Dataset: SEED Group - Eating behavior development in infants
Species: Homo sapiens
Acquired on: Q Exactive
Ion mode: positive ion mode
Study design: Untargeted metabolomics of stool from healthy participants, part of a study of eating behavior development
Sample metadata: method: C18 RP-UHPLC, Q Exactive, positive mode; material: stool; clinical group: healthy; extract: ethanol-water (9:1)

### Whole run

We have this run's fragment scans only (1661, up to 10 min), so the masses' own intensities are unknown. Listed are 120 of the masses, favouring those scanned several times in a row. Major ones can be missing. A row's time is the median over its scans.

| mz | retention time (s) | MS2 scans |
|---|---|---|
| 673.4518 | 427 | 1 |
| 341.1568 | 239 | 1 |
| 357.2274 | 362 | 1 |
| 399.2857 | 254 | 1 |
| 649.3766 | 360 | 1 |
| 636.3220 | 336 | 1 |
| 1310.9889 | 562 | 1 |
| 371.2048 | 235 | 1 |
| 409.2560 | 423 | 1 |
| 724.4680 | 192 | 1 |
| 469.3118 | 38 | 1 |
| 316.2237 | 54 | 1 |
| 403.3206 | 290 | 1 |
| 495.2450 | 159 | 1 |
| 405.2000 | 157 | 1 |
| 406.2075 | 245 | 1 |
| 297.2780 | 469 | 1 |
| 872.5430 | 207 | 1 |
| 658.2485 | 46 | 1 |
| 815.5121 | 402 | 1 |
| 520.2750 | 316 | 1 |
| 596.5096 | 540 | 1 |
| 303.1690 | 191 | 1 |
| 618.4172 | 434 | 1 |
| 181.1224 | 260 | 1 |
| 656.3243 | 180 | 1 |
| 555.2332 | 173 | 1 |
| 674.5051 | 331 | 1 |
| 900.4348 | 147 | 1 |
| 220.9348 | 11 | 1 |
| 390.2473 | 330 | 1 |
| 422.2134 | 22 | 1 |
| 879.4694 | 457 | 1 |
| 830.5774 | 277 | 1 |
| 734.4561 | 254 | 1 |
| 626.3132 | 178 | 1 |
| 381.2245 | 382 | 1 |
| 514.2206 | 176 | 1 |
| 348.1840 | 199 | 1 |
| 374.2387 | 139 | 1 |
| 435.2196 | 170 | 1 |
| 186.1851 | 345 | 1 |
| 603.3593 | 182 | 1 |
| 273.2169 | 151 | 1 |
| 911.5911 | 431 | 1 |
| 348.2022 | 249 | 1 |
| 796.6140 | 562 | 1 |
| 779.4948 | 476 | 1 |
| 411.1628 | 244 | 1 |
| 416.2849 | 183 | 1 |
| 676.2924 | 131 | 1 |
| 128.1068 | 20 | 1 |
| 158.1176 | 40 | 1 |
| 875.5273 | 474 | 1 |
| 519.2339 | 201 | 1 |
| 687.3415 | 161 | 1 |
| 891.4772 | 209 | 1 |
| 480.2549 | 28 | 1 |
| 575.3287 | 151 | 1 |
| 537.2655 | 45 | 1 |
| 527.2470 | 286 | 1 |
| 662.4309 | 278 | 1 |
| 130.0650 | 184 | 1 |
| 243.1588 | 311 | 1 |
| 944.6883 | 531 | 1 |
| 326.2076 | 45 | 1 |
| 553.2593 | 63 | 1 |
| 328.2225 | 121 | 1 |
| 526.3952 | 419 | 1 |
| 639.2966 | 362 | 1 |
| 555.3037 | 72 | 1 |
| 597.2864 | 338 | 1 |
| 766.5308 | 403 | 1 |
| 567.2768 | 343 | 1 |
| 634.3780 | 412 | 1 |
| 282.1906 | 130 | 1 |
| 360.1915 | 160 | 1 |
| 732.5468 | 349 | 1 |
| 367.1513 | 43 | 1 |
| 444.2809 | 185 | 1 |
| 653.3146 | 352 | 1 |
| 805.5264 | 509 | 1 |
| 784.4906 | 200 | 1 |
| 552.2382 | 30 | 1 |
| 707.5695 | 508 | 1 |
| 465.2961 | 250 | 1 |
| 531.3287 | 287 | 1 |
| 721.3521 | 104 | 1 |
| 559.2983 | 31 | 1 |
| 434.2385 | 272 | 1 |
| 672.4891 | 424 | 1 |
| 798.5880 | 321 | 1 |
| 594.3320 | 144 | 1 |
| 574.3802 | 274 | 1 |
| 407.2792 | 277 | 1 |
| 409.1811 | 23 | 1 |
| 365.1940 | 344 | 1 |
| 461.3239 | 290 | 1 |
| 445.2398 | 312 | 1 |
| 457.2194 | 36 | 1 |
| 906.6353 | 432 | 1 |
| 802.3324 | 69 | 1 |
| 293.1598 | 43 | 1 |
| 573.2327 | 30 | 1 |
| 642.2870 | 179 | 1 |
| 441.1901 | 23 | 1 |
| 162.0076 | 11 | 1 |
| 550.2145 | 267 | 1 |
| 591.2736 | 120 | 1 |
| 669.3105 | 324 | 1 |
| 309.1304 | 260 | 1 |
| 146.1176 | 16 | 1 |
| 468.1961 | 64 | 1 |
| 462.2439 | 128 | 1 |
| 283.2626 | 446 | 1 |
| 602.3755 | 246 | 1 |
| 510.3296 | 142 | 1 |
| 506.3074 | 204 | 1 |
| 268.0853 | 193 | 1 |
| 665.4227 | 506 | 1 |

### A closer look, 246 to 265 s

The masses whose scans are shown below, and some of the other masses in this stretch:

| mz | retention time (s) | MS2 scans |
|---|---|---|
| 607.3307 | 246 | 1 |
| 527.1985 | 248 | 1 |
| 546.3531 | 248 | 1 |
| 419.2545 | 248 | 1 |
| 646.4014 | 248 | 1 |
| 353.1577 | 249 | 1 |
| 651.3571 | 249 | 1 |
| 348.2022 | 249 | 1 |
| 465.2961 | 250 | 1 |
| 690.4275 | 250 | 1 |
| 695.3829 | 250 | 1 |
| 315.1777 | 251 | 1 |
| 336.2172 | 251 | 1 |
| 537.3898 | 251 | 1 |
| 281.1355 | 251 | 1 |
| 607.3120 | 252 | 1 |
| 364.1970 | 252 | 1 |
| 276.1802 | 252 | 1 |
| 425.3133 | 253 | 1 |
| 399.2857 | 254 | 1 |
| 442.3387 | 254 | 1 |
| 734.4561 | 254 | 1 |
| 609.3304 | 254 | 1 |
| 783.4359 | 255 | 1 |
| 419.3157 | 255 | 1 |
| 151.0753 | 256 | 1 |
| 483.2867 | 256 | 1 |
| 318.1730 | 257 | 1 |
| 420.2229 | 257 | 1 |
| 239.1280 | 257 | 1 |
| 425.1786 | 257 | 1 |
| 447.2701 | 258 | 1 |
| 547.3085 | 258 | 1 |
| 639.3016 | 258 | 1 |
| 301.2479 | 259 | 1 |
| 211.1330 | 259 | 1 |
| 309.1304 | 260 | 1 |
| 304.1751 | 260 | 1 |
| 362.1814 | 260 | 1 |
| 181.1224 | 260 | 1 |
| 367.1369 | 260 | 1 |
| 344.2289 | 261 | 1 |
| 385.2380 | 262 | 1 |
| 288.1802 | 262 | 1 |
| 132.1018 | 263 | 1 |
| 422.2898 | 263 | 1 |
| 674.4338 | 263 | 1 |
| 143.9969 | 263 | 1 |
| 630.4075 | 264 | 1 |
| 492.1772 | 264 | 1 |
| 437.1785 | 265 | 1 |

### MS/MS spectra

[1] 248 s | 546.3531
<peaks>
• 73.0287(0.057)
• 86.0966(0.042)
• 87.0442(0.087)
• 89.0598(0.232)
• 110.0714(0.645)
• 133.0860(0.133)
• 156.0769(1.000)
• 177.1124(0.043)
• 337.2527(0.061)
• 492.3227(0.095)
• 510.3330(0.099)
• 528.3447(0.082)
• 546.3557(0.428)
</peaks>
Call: [M+H]+ of C30H47N3O6. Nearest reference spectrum His-CA, CC(CCC(=O)NC(Cc1c[nH]cn1)C(=O)O)C1CCC2C3C(O)CC4CC(O)CCC4(C)C3CC(O)C12C; the fit is partial, so an isomer is as likely. Ambiguous: His-bMCA (CC(CCC(=O)NC(Cc1c[nH]cn1)C(=O)O)C1CCC2C3C(O)C(O)C4CC(O)CCC4(C)C3CCC12C) fits too.
Peak formulas, by exact mass: 110.0714: C5H8N3+ | 156.0769: C6H10N3O2+ | 337.2527: C24H33O+ | 492.3227: C30H42N3O3+ | 510.3330: C30H44N3O4+ | 528.3447: C30H46N3O5+ | 546.3557: precursor

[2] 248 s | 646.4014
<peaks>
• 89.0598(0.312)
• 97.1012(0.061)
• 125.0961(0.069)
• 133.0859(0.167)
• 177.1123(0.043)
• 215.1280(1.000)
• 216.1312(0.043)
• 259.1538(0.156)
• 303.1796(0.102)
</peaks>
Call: C29H60NO14+; most likely C29H56O14 as [M+NH4]+. No structure assigned. Estimated probability 0.99.
Candidates for C29H56O14 [M+NH4]+, with the chance of each: O=C(O)CCCCCCCC(=O)OCCOCCOCCOCCOCCOCCOCCOCCOCCOCCO (in silico): 16% | something else: 84%
Peak formulas, by exact mass: 89.0598: C4H9O2+ | 97.1012: C7H13+ | 125.0961: C8H13O+ | 177.1123: C8H17O4+ | 215.1280: C11H19O4+ | 259.1538: C13H23O5+ | 303.1796: C15H27O6+

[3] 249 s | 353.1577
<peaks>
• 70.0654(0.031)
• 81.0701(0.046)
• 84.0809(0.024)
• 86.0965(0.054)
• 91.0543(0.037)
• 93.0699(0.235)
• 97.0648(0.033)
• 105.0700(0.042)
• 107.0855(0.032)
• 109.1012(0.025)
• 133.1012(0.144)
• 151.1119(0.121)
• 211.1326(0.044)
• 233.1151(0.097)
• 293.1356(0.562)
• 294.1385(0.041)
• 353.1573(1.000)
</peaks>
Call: C16H26NaO7+; most likely C16H26O7 as [M+Na]+. No structure assigned. Estimated probability 0.94.
Peak formulas, by exact mass: 81.0701: C6H9+ | 91.0543: C7H7+ | 93.0699: C7H9+ | 97.0648: C6H9O+ | 105.0700: C8H9+ | 107.0855: C8H11+ | 109.1012: C8H13+ | 151.1119: C10H15O+ | 211.1326: C12H19O3+ | 233.1151: C12H18NaO3+ | 293.1356: C14H22NaO5+ | 353.1573: precursor

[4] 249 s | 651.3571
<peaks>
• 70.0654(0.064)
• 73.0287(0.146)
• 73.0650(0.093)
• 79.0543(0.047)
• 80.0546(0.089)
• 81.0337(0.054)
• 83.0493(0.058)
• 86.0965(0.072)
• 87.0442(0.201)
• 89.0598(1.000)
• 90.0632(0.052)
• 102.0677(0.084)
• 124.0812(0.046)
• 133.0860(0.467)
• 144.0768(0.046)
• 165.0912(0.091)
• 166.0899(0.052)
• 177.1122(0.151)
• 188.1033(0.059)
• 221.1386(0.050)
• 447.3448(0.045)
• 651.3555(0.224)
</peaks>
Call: Appears at about the same time as scan 2, and the two masses fit one molecule, C29H56O14, as [M+NH4]+ there and [M+Na]+ here. The ion is then C29H56NaO14+.
Peak formulas, by exact mass: 73.0287: C3H5O2+ | 73.0650: C4H9O+ | 79.0543: C6H7+ | 81.0337: C5H5O+ | 83.0493: C5H7O+ | 87.0442: C4H7O2+ | 89.0598: C4H9O2+ | 165.0912: C10H13O2+ | 177.1122: C8H17O4+ | 221.1386: C10H21O5+ | 651.3555: precursor

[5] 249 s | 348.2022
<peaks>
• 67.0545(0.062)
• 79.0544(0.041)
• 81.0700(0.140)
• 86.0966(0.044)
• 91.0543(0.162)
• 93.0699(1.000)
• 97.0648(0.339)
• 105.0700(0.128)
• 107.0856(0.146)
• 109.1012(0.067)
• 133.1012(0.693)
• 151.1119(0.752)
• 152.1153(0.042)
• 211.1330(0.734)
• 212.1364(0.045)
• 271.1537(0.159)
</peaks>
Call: Appears at about the same time as scan 3, and together they fit one molecule, C16H26O7, as [M+Na]+ there and [M+NH4]+ here. That would make the ion C16H30NO7+.
Peak formulas, by exact mass: 67.0545: C5H7+ | 79.0544: C6H7+ | 81.0700: C6H9+ | 91.0543: C7H7+ | 93.0699: C7H9+ | 97.0648: C6H9O+ | 105.0700: C8H9+ | 107.0856: C8H11+ | 109.1012: C8H13+ | 151.1119: C10H15O+ | 211.1330: C12H19O3+ | 271.1537: C14H23O5+

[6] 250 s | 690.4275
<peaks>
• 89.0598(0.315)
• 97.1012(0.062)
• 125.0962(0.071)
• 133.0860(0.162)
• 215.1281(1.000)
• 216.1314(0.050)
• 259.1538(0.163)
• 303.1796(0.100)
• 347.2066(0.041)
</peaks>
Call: C31H64NO15+; most likely C31H60O15 as [M+NH4]+. No structure assigned. Estimated probability 0.97.
Candidates for C31H60O15 [M+NH4]+, with the chance of each: O=C(O)CCCCCCCC(=O)OCCOCCOCCOCCOCCOCCOCCOCCOCCOCCOCCO (in silico): 20% | something else: 80%
Peak formulas, by exact mass: 89.0598: C4H9O2+ | 97.1012: C7H13+ | 125.0962: C8H13O+ | 215.1281: C11H19O4+ | 259.1538: C13H23O5+ | 303.1796: C15H27O6+ | 347.2066: C17H31O7+

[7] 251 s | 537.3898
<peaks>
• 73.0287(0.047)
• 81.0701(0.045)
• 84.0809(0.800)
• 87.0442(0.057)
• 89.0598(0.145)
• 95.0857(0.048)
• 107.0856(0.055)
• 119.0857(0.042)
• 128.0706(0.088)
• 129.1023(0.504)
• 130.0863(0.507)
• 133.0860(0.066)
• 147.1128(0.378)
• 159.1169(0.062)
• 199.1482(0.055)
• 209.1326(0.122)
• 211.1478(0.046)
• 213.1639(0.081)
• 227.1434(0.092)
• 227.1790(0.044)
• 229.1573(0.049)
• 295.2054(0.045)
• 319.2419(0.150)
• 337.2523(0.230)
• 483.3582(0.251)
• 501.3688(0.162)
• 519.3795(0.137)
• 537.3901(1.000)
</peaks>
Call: Lys-CA, C30H52N2O6, [M+H]+, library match (level 2). SMILES CC(CCC(=O)NC(CCCCN)C(=O)O)C1CCC2C3C(O)CC4CC(O)CCC4(C)C3CC(O)C12C.
Peak formulas, by exact mass: 81.0701: C6H9+ | 84.0809: C5H10N+ | 95.0857: C7H11+ | 107.0856: C8H11+ | 119.0857: C9H11+ | 128.0706: C6H10NO2+ | 129.1023: C6H13N2O+ | 130.0863: C6H12NO2+ | 147.1128: C6H15N2O2+ | 159.1169: C12H15+ | 199.1482: C15H19+ | 209.1326: C16H17+ | 211.1478: C16H19+ | 213.1639: C16H21+ | 227.1434: C16H19O+ | 227.1790: C17H23+ | 295.2054: C21H27O+ | 483.3582: C30H47N2O3+ | 501.3688: C30H49N2O4+ | 519.3795: C30H51N2O5+ | 537.3901: precursor

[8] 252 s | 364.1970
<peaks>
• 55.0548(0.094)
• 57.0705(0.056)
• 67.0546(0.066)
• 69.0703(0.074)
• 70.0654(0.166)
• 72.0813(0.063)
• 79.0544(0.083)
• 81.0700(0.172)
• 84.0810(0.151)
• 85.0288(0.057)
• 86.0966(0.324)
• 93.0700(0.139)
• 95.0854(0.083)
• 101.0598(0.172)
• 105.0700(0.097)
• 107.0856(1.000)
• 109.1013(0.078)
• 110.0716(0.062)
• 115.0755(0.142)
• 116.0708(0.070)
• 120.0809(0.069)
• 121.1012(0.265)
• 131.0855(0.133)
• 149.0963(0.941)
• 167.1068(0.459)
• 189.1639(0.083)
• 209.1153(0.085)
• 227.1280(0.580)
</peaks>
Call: Composition C16H30NO8+; not identified further. Estimated probability 0.99. Likely class: Carboxylic acids and derivatives.
Peak formulas, by exact mass: 55.0548: C4H7+ | 57.0705: C4H9+ | 67.0546: C5H7+ | 69.0703: C5H9+ | 79.0544: C6H7+ | 81.0700: C6H9+ | 85.0288: C4H5O2+ | 93.0700: C7H9+ | 95.0854: C7H11+ | 101.0598: C5H9O2+ | 105.0700: C8H9+ | 107.0856: C8H11+ | 109.1013: C8H13+ | 115.0755: C6H11O2+ | 121.1012: C9H13+ | 131.0855: C10H11+ | 149.0963: C10H13O+ | 167.1068: C10H15O2+ | 189.1639: C14H21+ | 227.1280: C12H19O4+

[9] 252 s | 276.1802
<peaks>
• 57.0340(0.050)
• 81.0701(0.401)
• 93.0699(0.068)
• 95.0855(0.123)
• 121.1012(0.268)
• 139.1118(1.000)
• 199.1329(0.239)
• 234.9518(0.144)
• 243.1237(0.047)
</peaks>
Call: C13H26NO5+; most likely C13H22O5 as [M+NH4]+. No structure assigned. Estimated probability 0.97.
Candidates for C13H22O5 [M+NH4]+, with the chance of each: (6-acetyloxy-3,4,5-trimethyloxan-2-yl)methyl acetate, CC(=O)OCC1OC(OC(C)=O)C(C)C(C)C1C: 7% | (5-acetyloxy-3,4,6-trimethyloxan-2-yl)methyl acetate, CC(=O)OCC1OC(C)C(OC(C)=O)C(C)C1C: 3% | something else: 90%
Peak formulas, by exact mass: 57.0340: C3H5O+ | 81.0701: C6H9+ | 93.0699: C7H9+ | 95.0855: C7H11+ | 121.1012: C9H13+ | 139.1118: C9H15O+ | 199.1329: C11H19O3+

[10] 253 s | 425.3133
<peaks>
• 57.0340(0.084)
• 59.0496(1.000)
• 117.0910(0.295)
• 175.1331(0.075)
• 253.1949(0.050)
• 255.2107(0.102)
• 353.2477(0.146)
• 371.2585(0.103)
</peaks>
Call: [M+H]+ of C21H44O8. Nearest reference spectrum PPG (7), CC(O)COC(C)COC(C)COC(C)COC(C)COC(C)COC(C)CO; the fit is partial, so an isomer is as likely. Belongs to Organic oxygen compounds / Organooxygen compounds.
Peak formulas, by exact mass: 57.0340: C3H5O+ | 59.0496: C3H7O+ | 117.0910: C6H13O2+ | 175.1331: C9H19O3+

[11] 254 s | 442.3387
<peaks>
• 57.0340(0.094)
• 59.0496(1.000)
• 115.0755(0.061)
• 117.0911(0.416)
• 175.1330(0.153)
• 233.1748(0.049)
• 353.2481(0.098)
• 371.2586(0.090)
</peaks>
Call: Comes out with scan 10, and the two masses fit one molecule, C21H44O8, as [M+H]+ there and [M+NH4]+ here. Likely PPG (7), CC(O)COC(C)COC(C)COC(C)COC(C)COC(C)COC(C)CO (C21H44O8, [M+NH4]+). Estimated probability 0.85. Likely class: Organooxygen compounds.
Candidates for C21H44O8 [M+NH4]+, with the chance of each: PPG (7), CC(O)COC(C)COC(C)COC(C)COC(C)COC(C)COC(C)CO: 85% | CC(O)COCC(C)OCC(C)OCC(C)OCC(C)OCC(C)OCC(C)O: 3% | something else: 12%
Peak formulas, by exact mass: 57.0340: C3H5O+ | 59.0496: C3H7O+ | 115.0755: C6H11O2+ | 117.0911: C6H13O2+ | 175.1330: C9H19O3+ | 233.1748: C12H25O4+

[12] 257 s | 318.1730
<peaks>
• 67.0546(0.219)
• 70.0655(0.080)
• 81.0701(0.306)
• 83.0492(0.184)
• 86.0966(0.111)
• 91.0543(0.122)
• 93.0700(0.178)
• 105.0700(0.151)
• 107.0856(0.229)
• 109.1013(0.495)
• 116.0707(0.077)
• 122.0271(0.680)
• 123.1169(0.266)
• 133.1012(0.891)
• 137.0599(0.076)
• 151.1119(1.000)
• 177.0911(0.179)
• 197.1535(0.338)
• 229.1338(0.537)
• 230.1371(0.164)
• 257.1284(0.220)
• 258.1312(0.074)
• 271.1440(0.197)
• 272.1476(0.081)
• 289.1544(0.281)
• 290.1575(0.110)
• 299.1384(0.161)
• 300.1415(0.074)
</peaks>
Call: C15H28NO4S+; most likely C15H27NO4S as [M+H]+. No structure assigned. Estimated probability 0.93. Likely class: Carboxylic acids and derivatives.
Peak formulas, by exact mass: 67.0546: C5H7+ | 70.0655: C4H8N+ | 81.0701: C6H9+ | 83.0492: C5H7O+ | 86.0966: C5H12N+ | 91.0543: C7H7+ | 93.0700: C7H9+ | 105.0700: C8H9+ | 107.0856: C8H11+ | 109.1013: C8H13+ | 116.0707: C5H10NO2+ | 122.0271: C3H8NO2S+ | 123.1169: C9H15+ | 137.0599: C8H9O2+ | 151.1119: C10H15O+ | 197.1535: C12H21O2+

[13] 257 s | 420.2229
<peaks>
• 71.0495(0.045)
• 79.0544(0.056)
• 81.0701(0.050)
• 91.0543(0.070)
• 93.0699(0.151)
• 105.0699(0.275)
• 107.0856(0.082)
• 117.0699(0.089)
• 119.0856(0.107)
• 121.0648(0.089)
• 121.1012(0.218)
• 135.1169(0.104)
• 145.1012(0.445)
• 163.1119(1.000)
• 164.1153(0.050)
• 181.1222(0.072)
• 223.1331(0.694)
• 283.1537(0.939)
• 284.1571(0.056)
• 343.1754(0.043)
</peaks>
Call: C19H34NO9+; most likely C19H30O9 as [M+NH4]+. No structure assigned. Estimated probability 0.99.
Candidates for C19H30O9 [M+NH4]+, with the chance of each: CC(=O)OCC(OC(C)=O)C(OC(C)=O)C1OC(C)(C)CC(OC(C)=O)C1C: 7% | CCC(OC(C)=O)C(C)C1OC(OC(C)=O)(C(=O)OC)CC(OC(C)=O)C1C: 3% | something else: 90%
Peak formulas, by exact mass: 71.0495: C4H7O+ | 79.0544: C6H7+ | 81.0701: C6H9+ | 91.0543: C7H7+ | 93.0699: C7H9+ | 105.0699: C8H9+ | 107.0856: C8H11+ | 117.0699: C9H9+ | 119.0856: C9H11+ | 121.0648: C8H9O+ | 121.1012: C9H13+ | 135.1169: C10H15+ | 145.1012: C11H13+ | 163.1119: C11H15O+ | 181.1222: C11H17O2+ | 223.1331: C13H19O3+ | 283.1537: C15H23O5+ | 343.1754: C17H27O7+

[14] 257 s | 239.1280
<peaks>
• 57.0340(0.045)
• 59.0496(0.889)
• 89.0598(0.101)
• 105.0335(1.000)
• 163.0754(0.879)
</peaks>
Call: C13H19O4+; most likely C13H18O4 as [M+H]+. No structure assigned. Estimated probability 0.98.
Candidates for C13H18O4 [M+H]+, with the chance of each: 2-[2-(2-methoxyethoxy)ethoxy]-1-phenylethanone, COCCOCCOCC(=O)c1ccccc1: 14% | 1-(2-hydroxypropoxy)propan-2-yl benzoate, CC(O)COCC(C)OC(=O)c1ccccc1: 9% | something else: 77%
Peak formulas, by exact mass: 57.0340: C3H5O+ | 59.0496: C3H7O+ | 89.0598: C4H9O2+ | 105.0335: C7H5O+ | 163.0754: C10H11O2+

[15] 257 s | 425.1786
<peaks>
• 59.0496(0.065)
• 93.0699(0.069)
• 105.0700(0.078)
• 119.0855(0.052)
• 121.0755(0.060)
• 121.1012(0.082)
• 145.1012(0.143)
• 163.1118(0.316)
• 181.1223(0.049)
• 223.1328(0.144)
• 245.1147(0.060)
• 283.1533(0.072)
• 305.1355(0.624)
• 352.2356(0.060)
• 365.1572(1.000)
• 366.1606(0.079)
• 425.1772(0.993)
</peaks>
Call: Appears at about the same time as scan 13, and the two masses fit one molecule, C19H30O9, as [M+NH4]+ there and [M+Na]+ here. The ion is then C19H30NaO9+.
Candidates for C19H30O9 [M+Na]+, with the chance of each: CCC(OC(C)=O)C(C)C1OC(OC(C)=O)(C(=O)OC)CC(OC(C)=O)C1C: 7% | CC(=O)OCC(OC(C)=O)C(OC(C)=O)C1OC(C)(C)CC(OC(C)=O)C1C: 5% | CCC(OC(C)=O)C(OC(C)=O)C1OC(C)(C(=O)OC)CC(OC(C)=O)C1C: 4% | CCC(OC(C)=O)C(OC(C)=O)C1OC(OC(C)=O)(C(=O)OC)CC(C)C1C: 4% | something else: 80%
Peak formulas, by exact mass: 59.0496: C3H7O+ | 93.0699: C7H9+ | 105.0700: C8H9+ | 119.0855: C9H11+ | 121.1012: C9H13+ | 145.1012: C11H13+ | 163.1118: C11H15O+ | 181.1223: C11H17O2+ | 223.1328: C13H19O3+ | 245.1147: C13H18NaO3+ | 305.1355: C15H22NaO5+ | 365.1572: C17H26NaO7+ | 425.1772: precursor

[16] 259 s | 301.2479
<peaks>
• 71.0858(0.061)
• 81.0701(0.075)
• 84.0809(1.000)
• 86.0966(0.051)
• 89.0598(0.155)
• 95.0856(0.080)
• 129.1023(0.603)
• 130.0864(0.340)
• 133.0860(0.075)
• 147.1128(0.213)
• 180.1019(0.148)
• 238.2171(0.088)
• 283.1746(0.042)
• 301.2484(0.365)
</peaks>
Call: Level 3: C16H32N2O3 | [M+H]+ | Lys-C10:0 or isomer | CCCCCCCCCC(=O)NC(CCCCN)C(=O)O Alternative with the same formula: C10:0 N-Acyl Lysine (CCCCCCCCCC(=O)NCCCCC(N)C(=O)O).
Peak formulas, by exact mass: 71.0858: C5H11+ | 81.0701: C6H9+ | 84.0809: C5H10N+ | 95.0856: C7H11+ | 129.1023: C6H13N2O+ | 130.0864: C6H12NO2+ | 147.1128: C6H15N2O2+ | 238.2171: C15H28NO+ | 301.2484: precursor

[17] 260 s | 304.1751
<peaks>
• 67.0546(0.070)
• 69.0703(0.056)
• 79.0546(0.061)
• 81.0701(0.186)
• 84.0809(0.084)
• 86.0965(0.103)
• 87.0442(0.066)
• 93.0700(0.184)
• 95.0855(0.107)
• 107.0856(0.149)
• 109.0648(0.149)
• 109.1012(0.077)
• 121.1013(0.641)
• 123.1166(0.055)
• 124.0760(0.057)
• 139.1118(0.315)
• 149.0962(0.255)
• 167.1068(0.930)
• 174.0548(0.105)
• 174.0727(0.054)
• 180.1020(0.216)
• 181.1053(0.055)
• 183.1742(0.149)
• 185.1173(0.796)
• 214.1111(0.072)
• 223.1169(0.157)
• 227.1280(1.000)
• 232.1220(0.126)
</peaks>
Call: C14H26NO6+; most likely C14H22O6 as [M+NH4]+. No structure assigned. Estimated probability 0.94.
Peak formulas, by exact mass: 67.0546: C5H7+ | 69.0703: C5H9+ | 79.0546: C6H7+ | 81.0701: C6H9+ | 87.0442: C4H7O2+ | 93.0700: C7H9+ | 95.0855: C7H11+ | 107.0856: C8H11+ | 109.0648: C7H9O+ | 109.1012: C8H13+ | 121.1013: C9H13+ | 123.1166: C9H15+ | 139.1118: C9H15O+ | 149.0962: C10H13O+ | 167.1068: C10H15O2+ | 183.1742: C12H23O+ | 185.1173: C10H17O3+ | 223.1169: C9H19O6+ | 227.1280: C12H19O4+

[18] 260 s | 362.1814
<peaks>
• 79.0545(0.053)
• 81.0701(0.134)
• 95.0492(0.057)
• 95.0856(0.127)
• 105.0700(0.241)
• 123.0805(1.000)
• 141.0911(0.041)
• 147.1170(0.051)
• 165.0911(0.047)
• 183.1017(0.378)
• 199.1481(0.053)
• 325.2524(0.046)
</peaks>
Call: C16H28NO8+; most likely C16H24O8 as [M+NH4]+. No structure assigned. Estimated probability 0.98. Likely class: Carboxylic acids and derivatives.
Peak formulas, by exact mass: 79.0545: C6H7+ | 81.0701: C6H9+ | 95.0492: C6H7O+ | 95.0856: C7H11+ | 105.0700: C8H9+ | 123.0805: C8H11O+ | 141.0911: C8H13O2+ | 147.1170: C11H15+ | 165.0911: C10H13O2+ | 183.1017: C10H15O3+ | 199.1481: C15H19+

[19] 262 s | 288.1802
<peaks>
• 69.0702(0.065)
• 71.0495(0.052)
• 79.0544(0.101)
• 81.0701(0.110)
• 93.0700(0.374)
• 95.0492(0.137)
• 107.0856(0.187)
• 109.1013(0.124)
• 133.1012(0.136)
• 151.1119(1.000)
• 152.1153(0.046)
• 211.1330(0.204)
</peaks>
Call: C14H26NO5+; most likely C14H22O5 as [M+NH4]+. No structure assigned. Estimated probability 0.95.
Peak formulas, by exact mass: 69.0702: C5H9+ | 71.0495: C4H7O+ | 79.0544: C6H7+ | 81.0701: C6H9+ | 93.0700: C7H9+ | 95.0492: C6H7O+ | 107.0856: C8H11+ | 109.1013: C8H13+ | 151.1119: C10H15O+ | 211.1330: C12H19O3+

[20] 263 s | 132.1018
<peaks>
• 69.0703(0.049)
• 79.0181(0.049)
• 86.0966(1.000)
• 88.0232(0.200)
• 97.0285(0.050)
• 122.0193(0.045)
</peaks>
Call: C6H14NO2+; most likely C6H13NO2 as [M+H]+. No structure assigned. Estimated probability 0.99. Likely class: Carboxylic acids and derivatives.
Candidates for C6H13NO2 [M+H]+, with the chance of each: Leucine, CC(C)CC(N)C(=O)O: 25% | Isoleucine, CCC(C)C(N)C(=O)O: 8% | Norleucine, CCCCC(N)C(=O)O: 3% | something else: 64%
Peak formulas, by exact mass: 69.0703: C5H9+ | 86.0966: C5H12N+

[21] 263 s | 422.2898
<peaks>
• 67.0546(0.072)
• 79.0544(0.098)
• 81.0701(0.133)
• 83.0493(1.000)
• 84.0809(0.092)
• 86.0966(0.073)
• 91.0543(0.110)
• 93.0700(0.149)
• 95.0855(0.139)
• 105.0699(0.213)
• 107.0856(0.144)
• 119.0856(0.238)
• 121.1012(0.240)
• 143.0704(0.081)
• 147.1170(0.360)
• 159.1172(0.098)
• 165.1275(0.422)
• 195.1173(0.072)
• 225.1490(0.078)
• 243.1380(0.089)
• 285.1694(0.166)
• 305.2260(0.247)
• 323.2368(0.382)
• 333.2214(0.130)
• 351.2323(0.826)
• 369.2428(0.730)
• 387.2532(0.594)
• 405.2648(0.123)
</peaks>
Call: Composition C24H40NO5+; not identified further. Estimated probability 1.00. Likely class: Steroids and steroid derivatives.
Peak formulas, by exact mass: 67.0546: C5H7+ | 79.0544: C6H7+ | 81.0701: C6H9+ | 83.0493: C5H7O+ | 91.0543: C7H7+ | 93.0700: C7H9+ | 95.0855: C7H11+ | 105.0699: C8H9+ | 107.0856: C8H11+ | 119.0856: C9H11+ | 121.1012: C9H13+ | 143.0704: C7H11O3+ | 147.1170: C11H15+ | 159.1172: C12H15+ | 165.1275: C11H17O+ | 195.1173: C15H15+ | 225.1490: C13H21O3+ | 285.1694: C15H25O5+ | 305.2260: C23H29+ | 323.2368: C23H31O+ | 333.2214: C24H29O+ | 351.2323: C24H31O2+ | 369.2428: C24H33O3+ | 387.2532: C24H35O4+ | 405.2648: C24H37O5+

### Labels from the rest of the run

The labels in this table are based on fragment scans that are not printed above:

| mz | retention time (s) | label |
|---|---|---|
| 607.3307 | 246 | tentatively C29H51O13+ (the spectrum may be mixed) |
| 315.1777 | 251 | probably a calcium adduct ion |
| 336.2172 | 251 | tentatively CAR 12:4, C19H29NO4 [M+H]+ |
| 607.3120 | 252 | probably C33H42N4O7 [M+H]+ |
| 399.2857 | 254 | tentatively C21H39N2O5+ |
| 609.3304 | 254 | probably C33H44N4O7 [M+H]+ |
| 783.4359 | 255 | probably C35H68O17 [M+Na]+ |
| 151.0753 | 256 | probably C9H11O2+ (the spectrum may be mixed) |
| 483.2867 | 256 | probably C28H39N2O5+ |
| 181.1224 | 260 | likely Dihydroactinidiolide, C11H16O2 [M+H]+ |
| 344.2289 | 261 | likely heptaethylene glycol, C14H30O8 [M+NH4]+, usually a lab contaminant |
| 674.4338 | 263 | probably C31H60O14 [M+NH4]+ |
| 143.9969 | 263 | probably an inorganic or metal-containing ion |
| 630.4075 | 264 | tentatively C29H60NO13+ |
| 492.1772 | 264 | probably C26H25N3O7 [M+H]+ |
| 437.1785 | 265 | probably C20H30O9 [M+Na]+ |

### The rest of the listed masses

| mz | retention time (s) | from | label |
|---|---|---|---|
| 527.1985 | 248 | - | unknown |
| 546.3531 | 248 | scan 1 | tentatively His-CA or an isomer, C30H47N3O6 [M+H]+ |
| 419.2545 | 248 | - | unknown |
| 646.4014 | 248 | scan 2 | probably C29H56O14 [M+NH4]+, in a PEG-type series, so probably a contaminant |
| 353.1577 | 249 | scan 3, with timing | probably [M+Na]+ of the molecule that gives 348.2022 (C16H26O7) |
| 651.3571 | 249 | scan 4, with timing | probably [M+Na]+ of the molecule that gives 646.4014 (C29H56O14), in a PEG-type series, so probably a contaminant |
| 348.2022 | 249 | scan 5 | probably C16H26O7 [M+NH4]+ |
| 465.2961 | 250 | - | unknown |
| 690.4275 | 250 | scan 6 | probably C31H60O15 [M+NH4]+, in a PEG-type series, so probably a contaminant |
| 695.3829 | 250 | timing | probably [M+Na]+ of the molecule that gives 690.4275 (C31H60O15), in a PEG-type series, so probably a contaminant |
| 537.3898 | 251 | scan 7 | putatively Lys-CA, C30H52N2O6 [M+H]+ |
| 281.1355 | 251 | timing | probably [M+Na]+ of the molecule that gives 276.1802 (C13H22O5) |
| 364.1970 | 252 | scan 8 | C16H30NO8+ |
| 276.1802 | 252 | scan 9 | probably C13H22O5 [M+NH4]+ |
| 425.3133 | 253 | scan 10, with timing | probably [M+H]+ of the molecule that gives 442.3387 (likely PPG (7)), usually a lab contaminant |
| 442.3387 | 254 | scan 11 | likely PPG (7), C21H44O8 [M+NH4]+, usually a lab contaminant |
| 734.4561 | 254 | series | likely an ethoxylated polymer, one of a series 44.026 Da apart in neutral mass |
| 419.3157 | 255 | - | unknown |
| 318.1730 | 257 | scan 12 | probably C15H27NO4S [M+H]+ |
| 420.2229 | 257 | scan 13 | probably C19H30O9 [M+NH4]+ |
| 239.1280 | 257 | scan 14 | probably C13H18O4 [M+H]+ |
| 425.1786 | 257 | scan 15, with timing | probably [M+Na]+ of the molecule that gives 420.2229 (C19H30O9) |
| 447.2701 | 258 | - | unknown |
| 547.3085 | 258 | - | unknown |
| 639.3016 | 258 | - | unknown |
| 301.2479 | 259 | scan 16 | tentatively Lys-C10:0 or an isomer, C16H32N2O3 [M+H]+ |
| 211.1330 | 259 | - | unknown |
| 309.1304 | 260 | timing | probably [M+Na]+ of the molecule that gives 304.1751 (C14H22O6) |
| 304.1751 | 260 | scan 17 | probably C14H22O6 [M+NH4]+ |
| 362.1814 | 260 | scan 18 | probably C16H24O8 [M+NH4]+ |
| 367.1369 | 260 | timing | probably [M+Na]+ of the molecule that gives 362.1814 (C16H24O8) |
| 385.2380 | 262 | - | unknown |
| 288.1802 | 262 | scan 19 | probably C14H22O5 [M+NH4]+ |
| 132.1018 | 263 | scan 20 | probably C6H13NO2 [M+H]+ |
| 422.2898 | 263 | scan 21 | C24H40NO5+ |

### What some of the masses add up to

- At 248 s, 2 masses probably come from one molecule, C29H56O14, in a PEG-type series, so probably a contaminant: 646.4014 [M+NH4]+ and 651.3571 [M+Na]+.
- At 249 s, 2 masses probably come from one molecule, C16H26O7: 348.2022 [M+NH4]+ and 353.1577 [M+Na]+.
- At 250 s, 2 masses probably come from one molecule, C31H60O15, in a PEG-type series, so probably a contaminant: 690.4275 [M+NH4]+ and 695.3829 [M+Na]+.
- At 252 s, 2 masses probably come from one molecule, C13H22O5: 276.1802 [M+NH4]+ and 281.1355 [M+Na]+.
- At 254 s, 2 masses probably come from one molecule, likely PPG (7) (C21H44O8), usually a lab contaminant: 442.3387 [M+NH4]+ and 425.3133 [M+H]+.
- At 257 s, 2 masses probably come from one molecule, C19H30O9: 420.2229 [M+NH4]+ and 425.1786 [M+Na]+.
- At 260 s, 2 masses probably come from one molecule, C14H22O6: 304.1751 [M+NH4]+ and 309.1304 [M+Na]+.
- At 260 s, 2 masses probably come from one molecule, C16H24O8: 362.1814 [M+NH4]+ and 367.1369 [M+Na]+.